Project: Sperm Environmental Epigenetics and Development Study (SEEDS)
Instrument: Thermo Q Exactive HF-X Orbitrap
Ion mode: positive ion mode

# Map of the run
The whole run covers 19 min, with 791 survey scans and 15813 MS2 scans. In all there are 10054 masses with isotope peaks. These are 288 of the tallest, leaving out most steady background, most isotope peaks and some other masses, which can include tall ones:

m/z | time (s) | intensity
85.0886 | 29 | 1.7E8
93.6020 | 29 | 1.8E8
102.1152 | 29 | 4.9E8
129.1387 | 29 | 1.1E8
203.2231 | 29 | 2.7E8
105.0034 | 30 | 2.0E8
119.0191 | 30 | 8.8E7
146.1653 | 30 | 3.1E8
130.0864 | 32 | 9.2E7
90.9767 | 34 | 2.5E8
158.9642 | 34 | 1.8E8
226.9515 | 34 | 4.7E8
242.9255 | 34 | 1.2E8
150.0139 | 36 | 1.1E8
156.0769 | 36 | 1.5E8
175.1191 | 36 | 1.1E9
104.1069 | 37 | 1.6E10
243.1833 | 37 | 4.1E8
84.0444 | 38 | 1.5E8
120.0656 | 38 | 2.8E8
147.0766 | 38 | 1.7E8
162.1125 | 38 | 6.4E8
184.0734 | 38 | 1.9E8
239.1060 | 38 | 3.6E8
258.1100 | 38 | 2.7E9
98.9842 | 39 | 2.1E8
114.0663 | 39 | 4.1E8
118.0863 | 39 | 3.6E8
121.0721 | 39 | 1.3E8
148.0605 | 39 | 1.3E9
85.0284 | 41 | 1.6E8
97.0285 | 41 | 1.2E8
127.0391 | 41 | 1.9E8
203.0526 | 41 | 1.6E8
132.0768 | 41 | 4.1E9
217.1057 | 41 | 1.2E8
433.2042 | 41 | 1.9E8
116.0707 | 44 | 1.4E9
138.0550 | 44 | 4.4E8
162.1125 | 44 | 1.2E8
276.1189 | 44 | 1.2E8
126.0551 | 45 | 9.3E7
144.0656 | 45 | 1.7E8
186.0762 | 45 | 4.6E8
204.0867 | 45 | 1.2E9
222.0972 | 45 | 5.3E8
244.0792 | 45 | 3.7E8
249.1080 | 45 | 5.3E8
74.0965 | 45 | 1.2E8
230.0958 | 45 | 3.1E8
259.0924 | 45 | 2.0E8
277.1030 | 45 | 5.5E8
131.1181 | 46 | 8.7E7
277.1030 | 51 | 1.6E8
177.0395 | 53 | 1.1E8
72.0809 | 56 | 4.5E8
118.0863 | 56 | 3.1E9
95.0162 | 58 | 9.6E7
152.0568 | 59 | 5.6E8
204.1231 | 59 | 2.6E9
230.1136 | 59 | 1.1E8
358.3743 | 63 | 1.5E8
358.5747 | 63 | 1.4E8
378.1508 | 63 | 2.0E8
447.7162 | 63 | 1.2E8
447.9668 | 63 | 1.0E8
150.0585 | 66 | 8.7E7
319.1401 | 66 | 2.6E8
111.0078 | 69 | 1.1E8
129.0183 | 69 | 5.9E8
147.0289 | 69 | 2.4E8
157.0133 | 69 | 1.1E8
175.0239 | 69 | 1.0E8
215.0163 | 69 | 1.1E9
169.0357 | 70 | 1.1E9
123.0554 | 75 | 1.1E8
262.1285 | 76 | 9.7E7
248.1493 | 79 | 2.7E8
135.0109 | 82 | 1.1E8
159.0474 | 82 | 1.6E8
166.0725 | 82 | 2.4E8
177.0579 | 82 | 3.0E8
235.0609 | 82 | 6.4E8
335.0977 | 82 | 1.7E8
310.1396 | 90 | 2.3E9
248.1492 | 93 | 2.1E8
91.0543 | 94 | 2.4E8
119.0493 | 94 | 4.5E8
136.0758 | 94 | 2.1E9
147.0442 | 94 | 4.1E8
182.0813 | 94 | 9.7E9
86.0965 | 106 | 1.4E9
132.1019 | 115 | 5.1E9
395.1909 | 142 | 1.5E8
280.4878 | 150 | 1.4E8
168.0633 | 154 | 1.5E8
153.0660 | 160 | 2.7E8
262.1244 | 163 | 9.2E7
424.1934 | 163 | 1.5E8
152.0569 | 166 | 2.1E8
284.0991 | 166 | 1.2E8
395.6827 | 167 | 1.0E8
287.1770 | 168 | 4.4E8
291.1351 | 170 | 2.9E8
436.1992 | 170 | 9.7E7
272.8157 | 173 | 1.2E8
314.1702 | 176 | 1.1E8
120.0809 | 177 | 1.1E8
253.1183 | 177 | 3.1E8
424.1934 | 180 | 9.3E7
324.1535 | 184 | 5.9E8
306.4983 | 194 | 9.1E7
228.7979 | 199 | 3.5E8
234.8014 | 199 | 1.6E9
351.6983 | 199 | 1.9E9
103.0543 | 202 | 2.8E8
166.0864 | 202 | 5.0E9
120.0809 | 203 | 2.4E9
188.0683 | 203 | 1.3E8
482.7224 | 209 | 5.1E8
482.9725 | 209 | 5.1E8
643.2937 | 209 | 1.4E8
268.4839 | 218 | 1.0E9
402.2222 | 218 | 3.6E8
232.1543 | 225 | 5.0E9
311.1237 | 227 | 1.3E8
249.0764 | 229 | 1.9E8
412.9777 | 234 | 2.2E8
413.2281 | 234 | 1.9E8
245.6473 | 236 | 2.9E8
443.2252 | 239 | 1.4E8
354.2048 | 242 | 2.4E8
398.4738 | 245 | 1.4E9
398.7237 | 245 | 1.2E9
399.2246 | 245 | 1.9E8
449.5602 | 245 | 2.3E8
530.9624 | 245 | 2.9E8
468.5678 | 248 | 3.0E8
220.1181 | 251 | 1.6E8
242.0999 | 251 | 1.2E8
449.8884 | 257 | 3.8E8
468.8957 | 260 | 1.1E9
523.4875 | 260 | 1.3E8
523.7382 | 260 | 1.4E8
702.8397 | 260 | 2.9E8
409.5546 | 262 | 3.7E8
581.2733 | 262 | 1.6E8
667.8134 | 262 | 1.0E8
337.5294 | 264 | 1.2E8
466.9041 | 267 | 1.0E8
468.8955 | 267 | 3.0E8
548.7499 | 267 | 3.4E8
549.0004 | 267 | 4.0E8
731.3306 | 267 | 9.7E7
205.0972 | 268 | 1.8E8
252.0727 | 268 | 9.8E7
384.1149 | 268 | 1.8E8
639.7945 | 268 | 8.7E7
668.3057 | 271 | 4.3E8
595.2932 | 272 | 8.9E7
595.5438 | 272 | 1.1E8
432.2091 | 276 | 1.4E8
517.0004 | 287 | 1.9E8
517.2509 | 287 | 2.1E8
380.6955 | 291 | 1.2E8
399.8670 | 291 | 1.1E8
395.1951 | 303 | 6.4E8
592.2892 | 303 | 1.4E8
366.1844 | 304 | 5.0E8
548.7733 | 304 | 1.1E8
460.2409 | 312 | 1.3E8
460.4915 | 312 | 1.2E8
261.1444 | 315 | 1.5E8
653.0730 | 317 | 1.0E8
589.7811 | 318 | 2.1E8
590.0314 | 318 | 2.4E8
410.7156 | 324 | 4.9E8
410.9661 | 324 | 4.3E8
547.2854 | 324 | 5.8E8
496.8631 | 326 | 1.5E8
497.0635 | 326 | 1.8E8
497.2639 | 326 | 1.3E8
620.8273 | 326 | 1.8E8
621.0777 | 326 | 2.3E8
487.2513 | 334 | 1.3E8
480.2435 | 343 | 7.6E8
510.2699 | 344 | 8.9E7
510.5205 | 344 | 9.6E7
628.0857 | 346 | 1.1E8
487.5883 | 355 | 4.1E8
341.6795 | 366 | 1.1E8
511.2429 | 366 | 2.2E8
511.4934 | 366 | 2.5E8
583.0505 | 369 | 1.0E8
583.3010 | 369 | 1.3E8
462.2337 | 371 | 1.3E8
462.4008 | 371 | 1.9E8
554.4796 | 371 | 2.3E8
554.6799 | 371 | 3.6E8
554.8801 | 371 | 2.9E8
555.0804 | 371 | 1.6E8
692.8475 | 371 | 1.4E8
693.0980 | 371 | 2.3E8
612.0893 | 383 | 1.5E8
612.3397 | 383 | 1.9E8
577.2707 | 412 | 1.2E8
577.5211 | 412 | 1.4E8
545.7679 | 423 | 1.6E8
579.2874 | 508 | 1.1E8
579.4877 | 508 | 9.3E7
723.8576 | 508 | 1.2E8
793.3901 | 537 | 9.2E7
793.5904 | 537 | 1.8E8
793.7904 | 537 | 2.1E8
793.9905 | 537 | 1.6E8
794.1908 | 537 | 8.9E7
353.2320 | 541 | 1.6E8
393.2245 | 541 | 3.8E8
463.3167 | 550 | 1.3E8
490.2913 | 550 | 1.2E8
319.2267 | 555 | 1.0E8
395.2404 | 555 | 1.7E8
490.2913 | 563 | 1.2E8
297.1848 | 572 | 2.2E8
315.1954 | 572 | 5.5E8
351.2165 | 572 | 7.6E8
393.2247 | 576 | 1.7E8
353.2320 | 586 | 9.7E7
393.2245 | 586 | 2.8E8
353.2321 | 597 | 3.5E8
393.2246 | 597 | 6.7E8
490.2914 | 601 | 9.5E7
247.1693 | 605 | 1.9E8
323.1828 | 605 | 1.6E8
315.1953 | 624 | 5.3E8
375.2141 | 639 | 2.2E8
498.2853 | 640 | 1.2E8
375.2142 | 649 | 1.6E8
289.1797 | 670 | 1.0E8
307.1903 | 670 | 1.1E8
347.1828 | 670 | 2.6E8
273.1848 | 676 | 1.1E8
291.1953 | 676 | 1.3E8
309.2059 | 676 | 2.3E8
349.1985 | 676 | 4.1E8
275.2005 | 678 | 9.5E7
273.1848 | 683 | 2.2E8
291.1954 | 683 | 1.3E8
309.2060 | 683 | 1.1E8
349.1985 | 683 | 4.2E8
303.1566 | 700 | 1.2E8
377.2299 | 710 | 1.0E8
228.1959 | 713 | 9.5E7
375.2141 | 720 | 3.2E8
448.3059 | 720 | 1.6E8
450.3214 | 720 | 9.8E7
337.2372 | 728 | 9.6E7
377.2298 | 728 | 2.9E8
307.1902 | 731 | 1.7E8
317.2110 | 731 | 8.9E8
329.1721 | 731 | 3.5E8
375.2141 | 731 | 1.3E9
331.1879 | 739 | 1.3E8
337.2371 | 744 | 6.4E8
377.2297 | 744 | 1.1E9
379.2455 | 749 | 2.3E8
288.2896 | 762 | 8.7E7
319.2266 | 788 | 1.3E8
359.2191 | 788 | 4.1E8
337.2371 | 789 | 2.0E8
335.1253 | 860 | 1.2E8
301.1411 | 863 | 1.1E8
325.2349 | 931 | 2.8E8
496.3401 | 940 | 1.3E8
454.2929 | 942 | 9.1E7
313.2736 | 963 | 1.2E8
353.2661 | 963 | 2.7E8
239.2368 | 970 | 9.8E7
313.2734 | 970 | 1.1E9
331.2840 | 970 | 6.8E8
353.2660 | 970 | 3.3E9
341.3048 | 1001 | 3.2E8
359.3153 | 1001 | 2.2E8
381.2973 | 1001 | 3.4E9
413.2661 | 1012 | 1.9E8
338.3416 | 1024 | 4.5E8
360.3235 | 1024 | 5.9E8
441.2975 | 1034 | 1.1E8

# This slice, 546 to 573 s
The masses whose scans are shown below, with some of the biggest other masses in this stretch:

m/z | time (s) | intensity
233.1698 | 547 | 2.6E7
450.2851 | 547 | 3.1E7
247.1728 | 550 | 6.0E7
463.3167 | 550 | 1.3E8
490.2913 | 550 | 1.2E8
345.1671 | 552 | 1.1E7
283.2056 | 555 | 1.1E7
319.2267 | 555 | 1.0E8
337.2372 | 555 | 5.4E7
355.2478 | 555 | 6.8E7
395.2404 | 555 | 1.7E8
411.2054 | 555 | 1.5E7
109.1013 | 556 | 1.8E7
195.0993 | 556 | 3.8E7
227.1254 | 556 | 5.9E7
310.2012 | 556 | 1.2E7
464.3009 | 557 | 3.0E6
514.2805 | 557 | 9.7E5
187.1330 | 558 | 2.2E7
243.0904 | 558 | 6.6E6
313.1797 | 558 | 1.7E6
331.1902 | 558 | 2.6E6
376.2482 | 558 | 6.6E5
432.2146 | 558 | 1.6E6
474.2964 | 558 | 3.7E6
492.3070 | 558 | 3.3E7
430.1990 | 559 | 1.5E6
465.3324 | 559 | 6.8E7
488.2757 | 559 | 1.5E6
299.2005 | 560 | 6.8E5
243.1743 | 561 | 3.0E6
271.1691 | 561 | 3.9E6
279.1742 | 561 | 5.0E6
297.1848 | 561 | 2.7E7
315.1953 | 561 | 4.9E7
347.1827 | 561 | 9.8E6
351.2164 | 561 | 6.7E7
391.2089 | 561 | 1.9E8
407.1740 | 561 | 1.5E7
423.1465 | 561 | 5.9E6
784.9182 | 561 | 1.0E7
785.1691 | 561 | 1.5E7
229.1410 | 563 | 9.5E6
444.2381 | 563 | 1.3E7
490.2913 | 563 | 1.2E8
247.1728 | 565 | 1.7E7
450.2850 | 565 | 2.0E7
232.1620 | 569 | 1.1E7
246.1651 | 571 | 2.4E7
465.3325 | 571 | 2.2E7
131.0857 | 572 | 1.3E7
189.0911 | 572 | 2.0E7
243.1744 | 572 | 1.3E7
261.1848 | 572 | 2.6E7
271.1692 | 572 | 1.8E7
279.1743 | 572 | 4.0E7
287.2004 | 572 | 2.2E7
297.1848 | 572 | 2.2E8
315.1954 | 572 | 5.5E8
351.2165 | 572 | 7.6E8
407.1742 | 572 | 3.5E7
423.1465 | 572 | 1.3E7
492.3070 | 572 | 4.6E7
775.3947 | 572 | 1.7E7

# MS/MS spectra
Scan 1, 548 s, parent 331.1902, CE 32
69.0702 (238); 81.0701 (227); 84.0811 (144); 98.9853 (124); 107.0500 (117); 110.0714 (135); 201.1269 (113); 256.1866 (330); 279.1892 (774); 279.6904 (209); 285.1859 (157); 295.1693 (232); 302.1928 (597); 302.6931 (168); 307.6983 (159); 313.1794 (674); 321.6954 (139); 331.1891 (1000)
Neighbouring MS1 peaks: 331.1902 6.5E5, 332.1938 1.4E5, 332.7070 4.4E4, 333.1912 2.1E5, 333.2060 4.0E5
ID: Losses from the precursor: H2O to 313.1794, 2 H2O to 295.1693, CH2O2 to 285.1859. Low-mass fragments fit 110.0714 C5H8N3+, 84.0811 C5H10N+, 81.0701 C6H9+, 69.0702 C5H9+. Possible markers: 110.0714 (histidine immonium), 84.0811 (lysine or pipecolate immonium).

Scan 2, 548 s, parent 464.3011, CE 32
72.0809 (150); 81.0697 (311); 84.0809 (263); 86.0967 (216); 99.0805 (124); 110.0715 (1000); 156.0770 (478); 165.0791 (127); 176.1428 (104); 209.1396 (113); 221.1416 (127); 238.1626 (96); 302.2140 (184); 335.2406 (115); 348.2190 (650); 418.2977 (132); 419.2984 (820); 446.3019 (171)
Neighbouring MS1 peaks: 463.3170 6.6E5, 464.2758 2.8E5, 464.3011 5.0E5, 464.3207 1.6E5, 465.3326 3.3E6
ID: The ion is C26H42NO6+. This scan alone may not settle the call. The spectrum may be mixed.

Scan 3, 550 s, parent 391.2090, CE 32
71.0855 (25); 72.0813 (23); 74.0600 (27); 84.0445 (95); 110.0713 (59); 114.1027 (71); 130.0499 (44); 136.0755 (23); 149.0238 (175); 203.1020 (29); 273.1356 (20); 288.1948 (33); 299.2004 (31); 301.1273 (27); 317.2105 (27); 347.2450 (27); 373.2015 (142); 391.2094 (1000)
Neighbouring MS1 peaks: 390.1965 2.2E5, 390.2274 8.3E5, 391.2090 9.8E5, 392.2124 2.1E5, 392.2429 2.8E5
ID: Low-mass fragments fit 136.0755 C8H10NO+, 130.0499 C5H8NO3+, 114.1027 C5H12N3+, 110.0713 C5H8N3+, 84.0445 C4H6NO+, 74.0600 C3H8NO+, 72.0813 C4H10N+, 71.0855 C5H11+. Possible markers: 110.0713 (histidine immonium), 84.0445 (glutamate or glutamine fragment).

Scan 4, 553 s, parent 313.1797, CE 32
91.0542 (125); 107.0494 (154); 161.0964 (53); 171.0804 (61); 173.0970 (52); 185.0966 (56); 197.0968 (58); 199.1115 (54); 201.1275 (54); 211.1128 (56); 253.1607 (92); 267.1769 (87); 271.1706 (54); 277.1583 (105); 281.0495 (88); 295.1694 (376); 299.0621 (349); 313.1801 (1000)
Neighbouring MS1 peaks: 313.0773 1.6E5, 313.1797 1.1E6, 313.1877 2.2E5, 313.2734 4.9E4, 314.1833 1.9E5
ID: Losses from the precursor: H2O to 295.1694, 2 H2O to 277.1583. Low-mass fragments fit 107.0494 C7H7O+, 91.0542 C7H7+. Possible markers: 91.0542 (benzyl or tropylium).

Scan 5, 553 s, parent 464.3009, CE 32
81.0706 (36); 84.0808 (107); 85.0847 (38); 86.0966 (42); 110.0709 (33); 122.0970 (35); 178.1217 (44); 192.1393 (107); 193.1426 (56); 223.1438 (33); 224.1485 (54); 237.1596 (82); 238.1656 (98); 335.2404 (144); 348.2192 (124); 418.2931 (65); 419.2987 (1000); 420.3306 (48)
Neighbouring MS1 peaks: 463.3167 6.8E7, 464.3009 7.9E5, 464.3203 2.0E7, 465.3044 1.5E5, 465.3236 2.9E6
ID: The ion is C26H42NO6+. This scan alone may not settle the call. The spectrum may be mixed.

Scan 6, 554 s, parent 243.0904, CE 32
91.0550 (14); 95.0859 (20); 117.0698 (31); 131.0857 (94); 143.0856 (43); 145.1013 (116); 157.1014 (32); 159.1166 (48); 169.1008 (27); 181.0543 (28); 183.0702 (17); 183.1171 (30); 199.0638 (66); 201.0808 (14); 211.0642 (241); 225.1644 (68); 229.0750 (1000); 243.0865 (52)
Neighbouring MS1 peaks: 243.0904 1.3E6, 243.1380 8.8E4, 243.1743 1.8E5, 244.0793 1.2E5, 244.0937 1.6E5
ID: Likely metal adduct ion. This scan alone may not settle the call.

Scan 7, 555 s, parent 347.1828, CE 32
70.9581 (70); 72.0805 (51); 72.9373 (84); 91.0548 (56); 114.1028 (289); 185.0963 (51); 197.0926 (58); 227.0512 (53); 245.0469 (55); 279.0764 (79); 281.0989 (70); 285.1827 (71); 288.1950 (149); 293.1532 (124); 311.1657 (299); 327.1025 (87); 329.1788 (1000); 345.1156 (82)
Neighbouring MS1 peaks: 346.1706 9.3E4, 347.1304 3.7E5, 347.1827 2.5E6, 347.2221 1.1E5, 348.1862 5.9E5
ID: Low-mass fragments fit 114.1028 C5H12N3+, 91.0548 C7H7+, 72.0805 C4H10N+.

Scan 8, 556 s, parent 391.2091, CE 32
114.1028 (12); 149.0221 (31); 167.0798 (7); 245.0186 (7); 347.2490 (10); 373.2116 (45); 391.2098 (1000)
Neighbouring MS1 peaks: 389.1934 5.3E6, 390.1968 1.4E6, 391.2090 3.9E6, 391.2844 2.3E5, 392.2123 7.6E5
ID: The ion is C20H32NaO6+. This scan alone may not settle the call.

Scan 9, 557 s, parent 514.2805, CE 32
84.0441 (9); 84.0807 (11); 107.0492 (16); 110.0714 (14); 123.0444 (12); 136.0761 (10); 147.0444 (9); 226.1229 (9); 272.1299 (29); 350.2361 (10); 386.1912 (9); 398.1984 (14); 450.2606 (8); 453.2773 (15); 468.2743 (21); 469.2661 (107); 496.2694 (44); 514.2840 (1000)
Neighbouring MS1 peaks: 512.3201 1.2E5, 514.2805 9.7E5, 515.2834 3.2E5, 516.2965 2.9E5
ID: Losses from the precursor: H2O to 496.2694, CH2O2 to 468.2743. Low-mass fragments fit 136.0761 C8H10NO+, 123.0444 C7H7O2+, 110.0714 C5H8N3+, 107.0492 C7H7O+, 84.0807 C5H10N+, 84.0441 C4H6NO+.

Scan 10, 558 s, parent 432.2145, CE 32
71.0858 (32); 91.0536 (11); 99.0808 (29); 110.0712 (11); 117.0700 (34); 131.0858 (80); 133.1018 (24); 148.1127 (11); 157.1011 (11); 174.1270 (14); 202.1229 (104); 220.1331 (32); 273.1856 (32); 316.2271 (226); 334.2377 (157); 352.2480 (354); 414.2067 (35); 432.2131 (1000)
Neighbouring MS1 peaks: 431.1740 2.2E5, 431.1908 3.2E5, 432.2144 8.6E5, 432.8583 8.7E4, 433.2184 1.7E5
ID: Tentative composition C20H35NO7P+.
Peak formulas, by exact mass: 71.0858 C5H11+; 99.0808 C6H11O+; 117.0700 C9H9+; 131.0858 C10H11+; 133.1018 C10H13+; 174.1270 C12H16N+; 202.1229 C13H16NO+; 220.1331 C13H18NO2+; 273.1856 C18H25O2+; 334.2377 C20H32NO3+; 352.2480 C20H34NO4+; 432.2131 C20H35NO7P+ precursor

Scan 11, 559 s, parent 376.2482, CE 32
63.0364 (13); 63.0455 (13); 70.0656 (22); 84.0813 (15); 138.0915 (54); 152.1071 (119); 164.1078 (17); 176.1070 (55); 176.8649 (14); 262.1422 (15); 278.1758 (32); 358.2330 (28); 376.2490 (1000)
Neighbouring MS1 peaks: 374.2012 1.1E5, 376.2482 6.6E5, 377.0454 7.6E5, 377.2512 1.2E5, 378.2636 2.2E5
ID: Tentative composition C22H34NO4+.
Candidates for C22H33NO4 [M+H]+, with the chance of each: O=C(O)CCCCCCN1C(=O)CCCC1CCC(O)Cc1ccccc1, p=13%; Neotuberostemonine, CCC1C2CCCCN3C(C4CC(C)C(=O)O4)CC(C4C(C)C(=O)OC14)C23, p=7%; C=CC1OC2C3=C(C)CCC(O)(C3)CC3C(C)(CCC4OCC43NC)C2O1, p=7%; not listed, p=73%
Peak formulas, by exact mass: 70.0656 C4H8N+; 84.0813 C5H10N+; 138.0915 C8H12NO+; 152.1071 C9H14NO+; 164.1078 C10H14NO+; 176.1070 C11H14NO+; 278.1758 C16H24NO3+; 376.2490 C22H34NO4+ precursor

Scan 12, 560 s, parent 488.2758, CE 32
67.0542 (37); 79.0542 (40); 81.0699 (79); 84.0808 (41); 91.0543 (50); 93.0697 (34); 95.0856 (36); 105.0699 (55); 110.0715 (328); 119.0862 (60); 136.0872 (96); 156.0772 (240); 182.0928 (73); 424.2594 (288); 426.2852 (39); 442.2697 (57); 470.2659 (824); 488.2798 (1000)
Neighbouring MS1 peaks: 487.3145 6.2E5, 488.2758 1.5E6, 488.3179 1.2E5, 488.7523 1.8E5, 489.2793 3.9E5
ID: Ranked ion formulas (unconfirmed): C26H38N3O6+, score 0.90. The first would be C26H37N3O6 as [M+H]+. If C26H38N3O6+: peaks explained: 470.2659 C26H36N3O5+, 442.2697 C25H36N3O4+, 424.2594 C25H34N3O3+, 182.0928 C8H12N3O2+, 156.0772 C6H10N3O2+, 136.0872 C7H10N3+, 119.0862 C9H11+, 110.0715 C5H8N3+, 105.0699 C8H9+, 95.0856 C7H11+, 93.0697 C7H9+, 91.0543 C7H7+, 84.0808 C5H10N+, 81.0699 C6H9+, 79.0542 C6H7+, 67.0542 C5H7+. Losses from the precursor: H2O to 470.2659, CH2O2 + H2O to 424.2594.

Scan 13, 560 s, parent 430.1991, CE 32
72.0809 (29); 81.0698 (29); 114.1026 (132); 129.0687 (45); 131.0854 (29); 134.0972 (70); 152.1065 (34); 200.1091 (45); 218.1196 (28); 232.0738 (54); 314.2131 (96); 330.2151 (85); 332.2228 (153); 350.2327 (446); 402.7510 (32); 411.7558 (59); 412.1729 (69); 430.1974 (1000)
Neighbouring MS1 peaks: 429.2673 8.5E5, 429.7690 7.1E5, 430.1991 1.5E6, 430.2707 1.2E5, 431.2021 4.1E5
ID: Losses from the precursor: HPO3 to 350.2327, H3PO4 to 332.2228. Low-mass fragments fit 131.0854 C10H11+, 114.1026 C5H12N3+, 81.0698 C6H9+, 72.0809 C4H10N+.

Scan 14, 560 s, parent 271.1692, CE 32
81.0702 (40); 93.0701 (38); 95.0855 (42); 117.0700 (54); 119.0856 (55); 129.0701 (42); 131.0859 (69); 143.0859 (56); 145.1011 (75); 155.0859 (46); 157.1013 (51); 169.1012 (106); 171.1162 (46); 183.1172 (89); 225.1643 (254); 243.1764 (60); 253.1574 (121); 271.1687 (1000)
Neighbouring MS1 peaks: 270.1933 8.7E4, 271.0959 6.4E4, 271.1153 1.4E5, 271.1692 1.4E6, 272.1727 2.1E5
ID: The ion is C18H23O2+. This scan alone may not settle the call.
Peak formulas, by exact mass: 81.0702 C6H9+; 93.0701 C7H9+; 95.0855 C7H11+; 117.0700 C9H9+; 119.0856 C9H11+; 129.0701 C10H9+; 131.0859 C10H11+; 143.0859 C11H11+; 145.1011 C11H13+; 155.0859 C12H11+; 157.1013 C12H13+; 169.1012 C13H13+; 171.1162 C13H15+; 183.1172 C14H15+; 225.1643 C17H21+; 271.1687 C18H23O2+ precursor

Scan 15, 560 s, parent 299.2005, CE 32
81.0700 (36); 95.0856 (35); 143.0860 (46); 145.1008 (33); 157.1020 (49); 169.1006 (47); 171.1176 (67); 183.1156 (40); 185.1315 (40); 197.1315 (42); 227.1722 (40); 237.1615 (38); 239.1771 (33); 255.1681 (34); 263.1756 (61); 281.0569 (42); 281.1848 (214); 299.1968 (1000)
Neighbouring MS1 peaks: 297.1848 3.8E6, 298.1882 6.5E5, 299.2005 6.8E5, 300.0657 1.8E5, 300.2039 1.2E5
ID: Low-mass fragments fit 171.1176 C13H15+, 145.1008 C11H13+, 143.0860 C11H11+, 95.0856 C7H11+, 81.0700 C6H9+.

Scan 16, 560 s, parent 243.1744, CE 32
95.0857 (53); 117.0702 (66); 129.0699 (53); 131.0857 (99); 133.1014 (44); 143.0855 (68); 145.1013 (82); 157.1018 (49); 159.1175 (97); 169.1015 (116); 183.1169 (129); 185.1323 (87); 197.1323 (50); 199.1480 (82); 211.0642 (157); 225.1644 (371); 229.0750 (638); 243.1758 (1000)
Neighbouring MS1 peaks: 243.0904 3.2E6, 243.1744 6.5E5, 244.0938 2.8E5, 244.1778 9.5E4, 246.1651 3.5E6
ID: The ion is C17H23O+. The spectrum may be mixed.
Peak formulas, by exact mass: 95.0857 C7H11+; 117.0702 C9H9+; 129.0699 C10H9+; 131.0857 C10H11+; 133.1014 C10H13+; 143.0855 C11H11+; 145.1013 C11H13+; 157.1018 C12H13+; 159.1175 C12H15+; 169.1015 C13H13+; 183.1169 C14H15+; 185.1323 C14H17+; 197.1323 C15H17+; 199.1480 C15H19+; 225.1644 C17H21+; 243.1758 C17H23O+ precursor

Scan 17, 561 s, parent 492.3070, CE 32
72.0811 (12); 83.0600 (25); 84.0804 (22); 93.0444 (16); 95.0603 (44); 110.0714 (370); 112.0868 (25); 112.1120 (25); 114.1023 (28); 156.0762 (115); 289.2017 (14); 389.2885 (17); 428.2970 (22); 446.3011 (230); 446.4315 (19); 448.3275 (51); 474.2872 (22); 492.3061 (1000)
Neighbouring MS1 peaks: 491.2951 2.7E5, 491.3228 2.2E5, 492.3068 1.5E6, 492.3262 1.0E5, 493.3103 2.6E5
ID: C26H42N3O6+; most likely C26H41N3O6 as [M+H]+. No structure assigned. Likely class: Carboxylic acids and derivatives.
Candidates for C26H41N3O6 [M+H]+, with the chance of each: CCCCCC(O)C=CC1C(O)CC(=O)C1CCCCCCC(=O)NC(Cc1cnc[nH]1)C(=O)O (in silico), p=13%; CCCCCC(O)C=CC1C2CC(OO2)C1CCCCCCC(=O)NC(Cc1cnc[nH]1)C(=O)O (in silico), p=3%; not listed, p=84%
Peak formulas, by exact mass: 83.0600 C4H7N2+; 84.0804 C5H10N+; 93.0444 C5H5N2+; 95.0603 C5H7N2+; 110.0714 C5H8N3+; 112.0868 C5H10N3+; 112.1120 C7H14N+; 114.1023 C5H12N3+; 156.0762 C6H10N3O2+; 446.3011 C25H40N3O4+; 492.3061 C26H42N3O6+ precursor

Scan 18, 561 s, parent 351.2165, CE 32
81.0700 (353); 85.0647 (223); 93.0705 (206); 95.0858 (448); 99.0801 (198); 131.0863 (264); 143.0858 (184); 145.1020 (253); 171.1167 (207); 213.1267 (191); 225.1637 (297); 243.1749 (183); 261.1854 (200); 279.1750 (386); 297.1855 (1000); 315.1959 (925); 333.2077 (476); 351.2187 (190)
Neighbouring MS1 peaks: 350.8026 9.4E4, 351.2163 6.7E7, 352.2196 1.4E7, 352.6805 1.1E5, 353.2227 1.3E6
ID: C20H31O5+; most likely C20H30O5 as [M+H]+. No structure assigned.
Peak formulas, by exact mass: 81.0700 C6H9+; 85.0647 C5H9O+; 93.0705 C7H9+; 95.0858 C7H11+; 99.0801 C6H11O+; 131.0863 C10H11+; 143.0858 C11H11+; 145.1020 C11H13+; 171.1167 C13H15+; 225.1637 C17H21+; 243.1749 C17H23O+; 261.1854 C17H25O2+; 279.1750 C20H23O+; 297.1855 C20H25O2+; 315.1959 C20H27O3+; 351.2187 C20H31O5+ precursor

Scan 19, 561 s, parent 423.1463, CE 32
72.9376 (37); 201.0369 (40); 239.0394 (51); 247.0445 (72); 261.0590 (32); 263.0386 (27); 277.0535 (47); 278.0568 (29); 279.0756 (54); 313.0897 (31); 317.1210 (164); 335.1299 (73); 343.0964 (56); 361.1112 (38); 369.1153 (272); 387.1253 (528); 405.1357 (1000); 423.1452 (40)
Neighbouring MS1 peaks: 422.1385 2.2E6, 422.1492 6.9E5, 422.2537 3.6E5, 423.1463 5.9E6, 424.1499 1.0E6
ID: Losses from the precursor: H2O to 405.1357, 2 H2O to 387.1253, 3 H2O to 369.1153.

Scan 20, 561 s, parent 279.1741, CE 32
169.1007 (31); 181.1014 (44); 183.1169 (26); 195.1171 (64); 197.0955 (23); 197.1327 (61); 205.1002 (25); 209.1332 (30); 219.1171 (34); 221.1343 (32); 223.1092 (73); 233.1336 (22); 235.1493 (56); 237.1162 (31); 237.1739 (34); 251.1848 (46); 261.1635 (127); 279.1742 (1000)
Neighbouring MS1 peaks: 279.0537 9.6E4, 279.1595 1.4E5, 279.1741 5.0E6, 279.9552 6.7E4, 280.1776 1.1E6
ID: Appears at about the same time as scan 18, which has this ion among its fragments, so it may be a piece formed before the scan. From this scan alone: Tentatively the lipid FA 20:8 (C20H24O2, [M+H-H2O]+).
Peak formulas, by exact mass: 169.1007 C13H13+; 181.1014 C14H13+; 183.1169 C14H15+; 195.1171 C15H15+; 197.0955 C14H13O+; 197.1327 C15H17+; 209.1332 C16H17+; 219.1171 C17H15+; 233.1336 C18H17+; 235.1493 C18H19+; 261.1635 C20H21+; 279.1742 C20H23O+ precursor

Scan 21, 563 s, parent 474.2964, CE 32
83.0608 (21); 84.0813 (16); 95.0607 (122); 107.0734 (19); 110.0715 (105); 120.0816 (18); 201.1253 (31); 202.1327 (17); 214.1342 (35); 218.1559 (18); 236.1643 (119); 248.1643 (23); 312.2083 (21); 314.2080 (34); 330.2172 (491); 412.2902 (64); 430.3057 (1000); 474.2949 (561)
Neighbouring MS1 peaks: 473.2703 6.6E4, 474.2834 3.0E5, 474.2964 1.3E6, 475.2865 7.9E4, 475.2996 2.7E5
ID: Tentative composition C26H40N3O5+. This scan alone may not settle the call.
Peak formulas, by exact mass: 95.0607 C5H7N2+; 110.0715 C5H8N3+; 236.1643 C14H22NO2+; 330.2172 C19H28N3O2+; 430.3057 C25H40N3O3+; 474.2949 C26H40N3O5+ precursor

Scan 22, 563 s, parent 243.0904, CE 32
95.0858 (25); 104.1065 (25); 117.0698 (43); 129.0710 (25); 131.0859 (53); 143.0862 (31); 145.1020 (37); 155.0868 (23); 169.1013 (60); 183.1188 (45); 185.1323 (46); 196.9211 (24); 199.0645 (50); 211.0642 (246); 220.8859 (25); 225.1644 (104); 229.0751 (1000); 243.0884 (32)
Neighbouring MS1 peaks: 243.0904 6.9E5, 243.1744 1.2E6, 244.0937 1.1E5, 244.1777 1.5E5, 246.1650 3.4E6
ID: Likely metal adduct ion. This scan alone may not settle the call. The spectrum may be mixed.

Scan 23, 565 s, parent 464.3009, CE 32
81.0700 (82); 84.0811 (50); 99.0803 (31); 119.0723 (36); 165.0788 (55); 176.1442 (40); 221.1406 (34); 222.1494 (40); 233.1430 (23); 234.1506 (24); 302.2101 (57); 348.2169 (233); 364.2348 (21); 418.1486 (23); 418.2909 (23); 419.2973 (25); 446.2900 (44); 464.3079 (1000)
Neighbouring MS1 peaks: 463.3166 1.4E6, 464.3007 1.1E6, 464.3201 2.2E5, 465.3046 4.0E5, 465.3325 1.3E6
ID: Losses from the precursor: H2O to 446.2900. Low-mass fragments fit 99.0803 C6H11O+, 84.0811 C5H10N+, 81.0700 C6H9+. Possible markers: 84.0811 (lysine or pipecolate immonium).

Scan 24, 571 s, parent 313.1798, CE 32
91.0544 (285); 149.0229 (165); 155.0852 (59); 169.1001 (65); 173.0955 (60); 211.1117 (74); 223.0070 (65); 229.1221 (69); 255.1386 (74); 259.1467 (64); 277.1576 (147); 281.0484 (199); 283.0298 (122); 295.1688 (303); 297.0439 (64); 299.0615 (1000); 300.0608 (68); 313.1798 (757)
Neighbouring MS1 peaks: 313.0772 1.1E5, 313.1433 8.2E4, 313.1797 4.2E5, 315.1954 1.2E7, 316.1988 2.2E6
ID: Losses from the precursor: H2O to 295.1688. Low-mass fragments fit 155.0852 C12H11+, 91.0544 C7H7+. Possible markers: 91.0544 (benzyl or tropylium).

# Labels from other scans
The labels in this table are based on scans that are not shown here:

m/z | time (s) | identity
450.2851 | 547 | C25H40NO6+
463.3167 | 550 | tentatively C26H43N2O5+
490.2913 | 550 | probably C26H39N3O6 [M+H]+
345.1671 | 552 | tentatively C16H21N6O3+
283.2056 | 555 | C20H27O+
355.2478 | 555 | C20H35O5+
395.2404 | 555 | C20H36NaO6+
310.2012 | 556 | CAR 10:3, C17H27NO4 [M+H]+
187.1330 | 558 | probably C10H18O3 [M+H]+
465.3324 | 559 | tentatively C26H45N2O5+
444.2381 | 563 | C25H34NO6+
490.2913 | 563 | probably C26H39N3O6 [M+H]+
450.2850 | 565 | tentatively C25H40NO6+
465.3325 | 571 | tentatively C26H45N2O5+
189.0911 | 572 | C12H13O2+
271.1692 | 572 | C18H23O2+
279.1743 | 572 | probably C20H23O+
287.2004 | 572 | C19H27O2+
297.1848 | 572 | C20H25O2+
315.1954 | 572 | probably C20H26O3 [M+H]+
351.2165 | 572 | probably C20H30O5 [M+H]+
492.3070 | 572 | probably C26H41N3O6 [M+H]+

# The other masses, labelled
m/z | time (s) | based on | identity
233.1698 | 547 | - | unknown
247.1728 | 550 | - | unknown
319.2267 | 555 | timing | probably [M+H-2H2O]+ of the molecule that gives 355.2478 (C20H34O5)
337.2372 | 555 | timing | probably [M+H-H2O]+ of the molecule that gives 355.2478 (C20H34O5)
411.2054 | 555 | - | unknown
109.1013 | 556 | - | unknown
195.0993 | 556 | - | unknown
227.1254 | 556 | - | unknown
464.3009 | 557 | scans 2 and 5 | probably C26H42NO6+ (the spectrum may be mixed)
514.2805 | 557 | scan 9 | unknown
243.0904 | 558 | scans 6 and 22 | probably a metal adduct ion
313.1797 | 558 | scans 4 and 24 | unknown
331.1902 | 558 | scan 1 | unknown
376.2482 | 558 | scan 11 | tentatively C22H34NO4+
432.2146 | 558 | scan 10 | tentatively C20H35NO7P+
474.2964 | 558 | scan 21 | tentatively C26H40N3O5+
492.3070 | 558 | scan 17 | probably C26H41N3O6 [M+H]+
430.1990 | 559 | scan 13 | unknown
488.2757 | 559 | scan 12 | unknown
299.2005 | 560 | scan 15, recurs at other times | unknown (perhaps background, or a peak's tail)
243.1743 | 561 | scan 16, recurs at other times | C17H23O+ (the spectrum may be mixed) (perhaps background, or a peak's tail)
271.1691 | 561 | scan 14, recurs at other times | probably C18H23O2+ (perhaps background, or a peak's tail)
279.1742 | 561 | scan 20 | tentatively FA 20:8, C20H24O2 [M+H-H2O]+
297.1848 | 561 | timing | probably [M+H]+ of the molecule that gives 279.1742 (tentatively FA 20:8)
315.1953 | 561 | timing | probably [M+H-2H2O]+ of the molecule that gives 351.2164 (C20H30O5)
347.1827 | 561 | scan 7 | unknown
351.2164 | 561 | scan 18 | probably C20H30O5 [M+H]+
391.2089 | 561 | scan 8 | probably C20H32NaO6+
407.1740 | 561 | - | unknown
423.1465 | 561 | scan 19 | unknown
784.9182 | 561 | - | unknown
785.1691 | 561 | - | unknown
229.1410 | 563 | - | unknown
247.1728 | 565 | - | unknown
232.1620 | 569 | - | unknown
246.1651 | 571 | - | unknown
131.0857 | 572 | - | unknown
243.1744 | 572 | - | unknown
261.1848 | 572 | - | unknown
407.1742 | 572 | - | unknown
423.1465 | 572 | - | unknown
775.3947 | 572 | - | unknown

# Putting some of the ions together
- At 555 s, 3 masses probably come from one molecule, C20H34O5: 355.2478 [M+H]+, 337.2372 [M+H-H2O]+ and 319.2267 [M+H-2H2O]+.
- At 561 s, 2 masses probably come from one molecule, tentatively FA 20:8 (C20H24O2): 279.1742 [M+H-H2O]+ and 297.1848 [M+H]+.
- At 561 s, 2 masses probably come from one molecule, C20H30O5: 351.2164 [M+H]+ and 315.1953 [M+H-2H2O]+.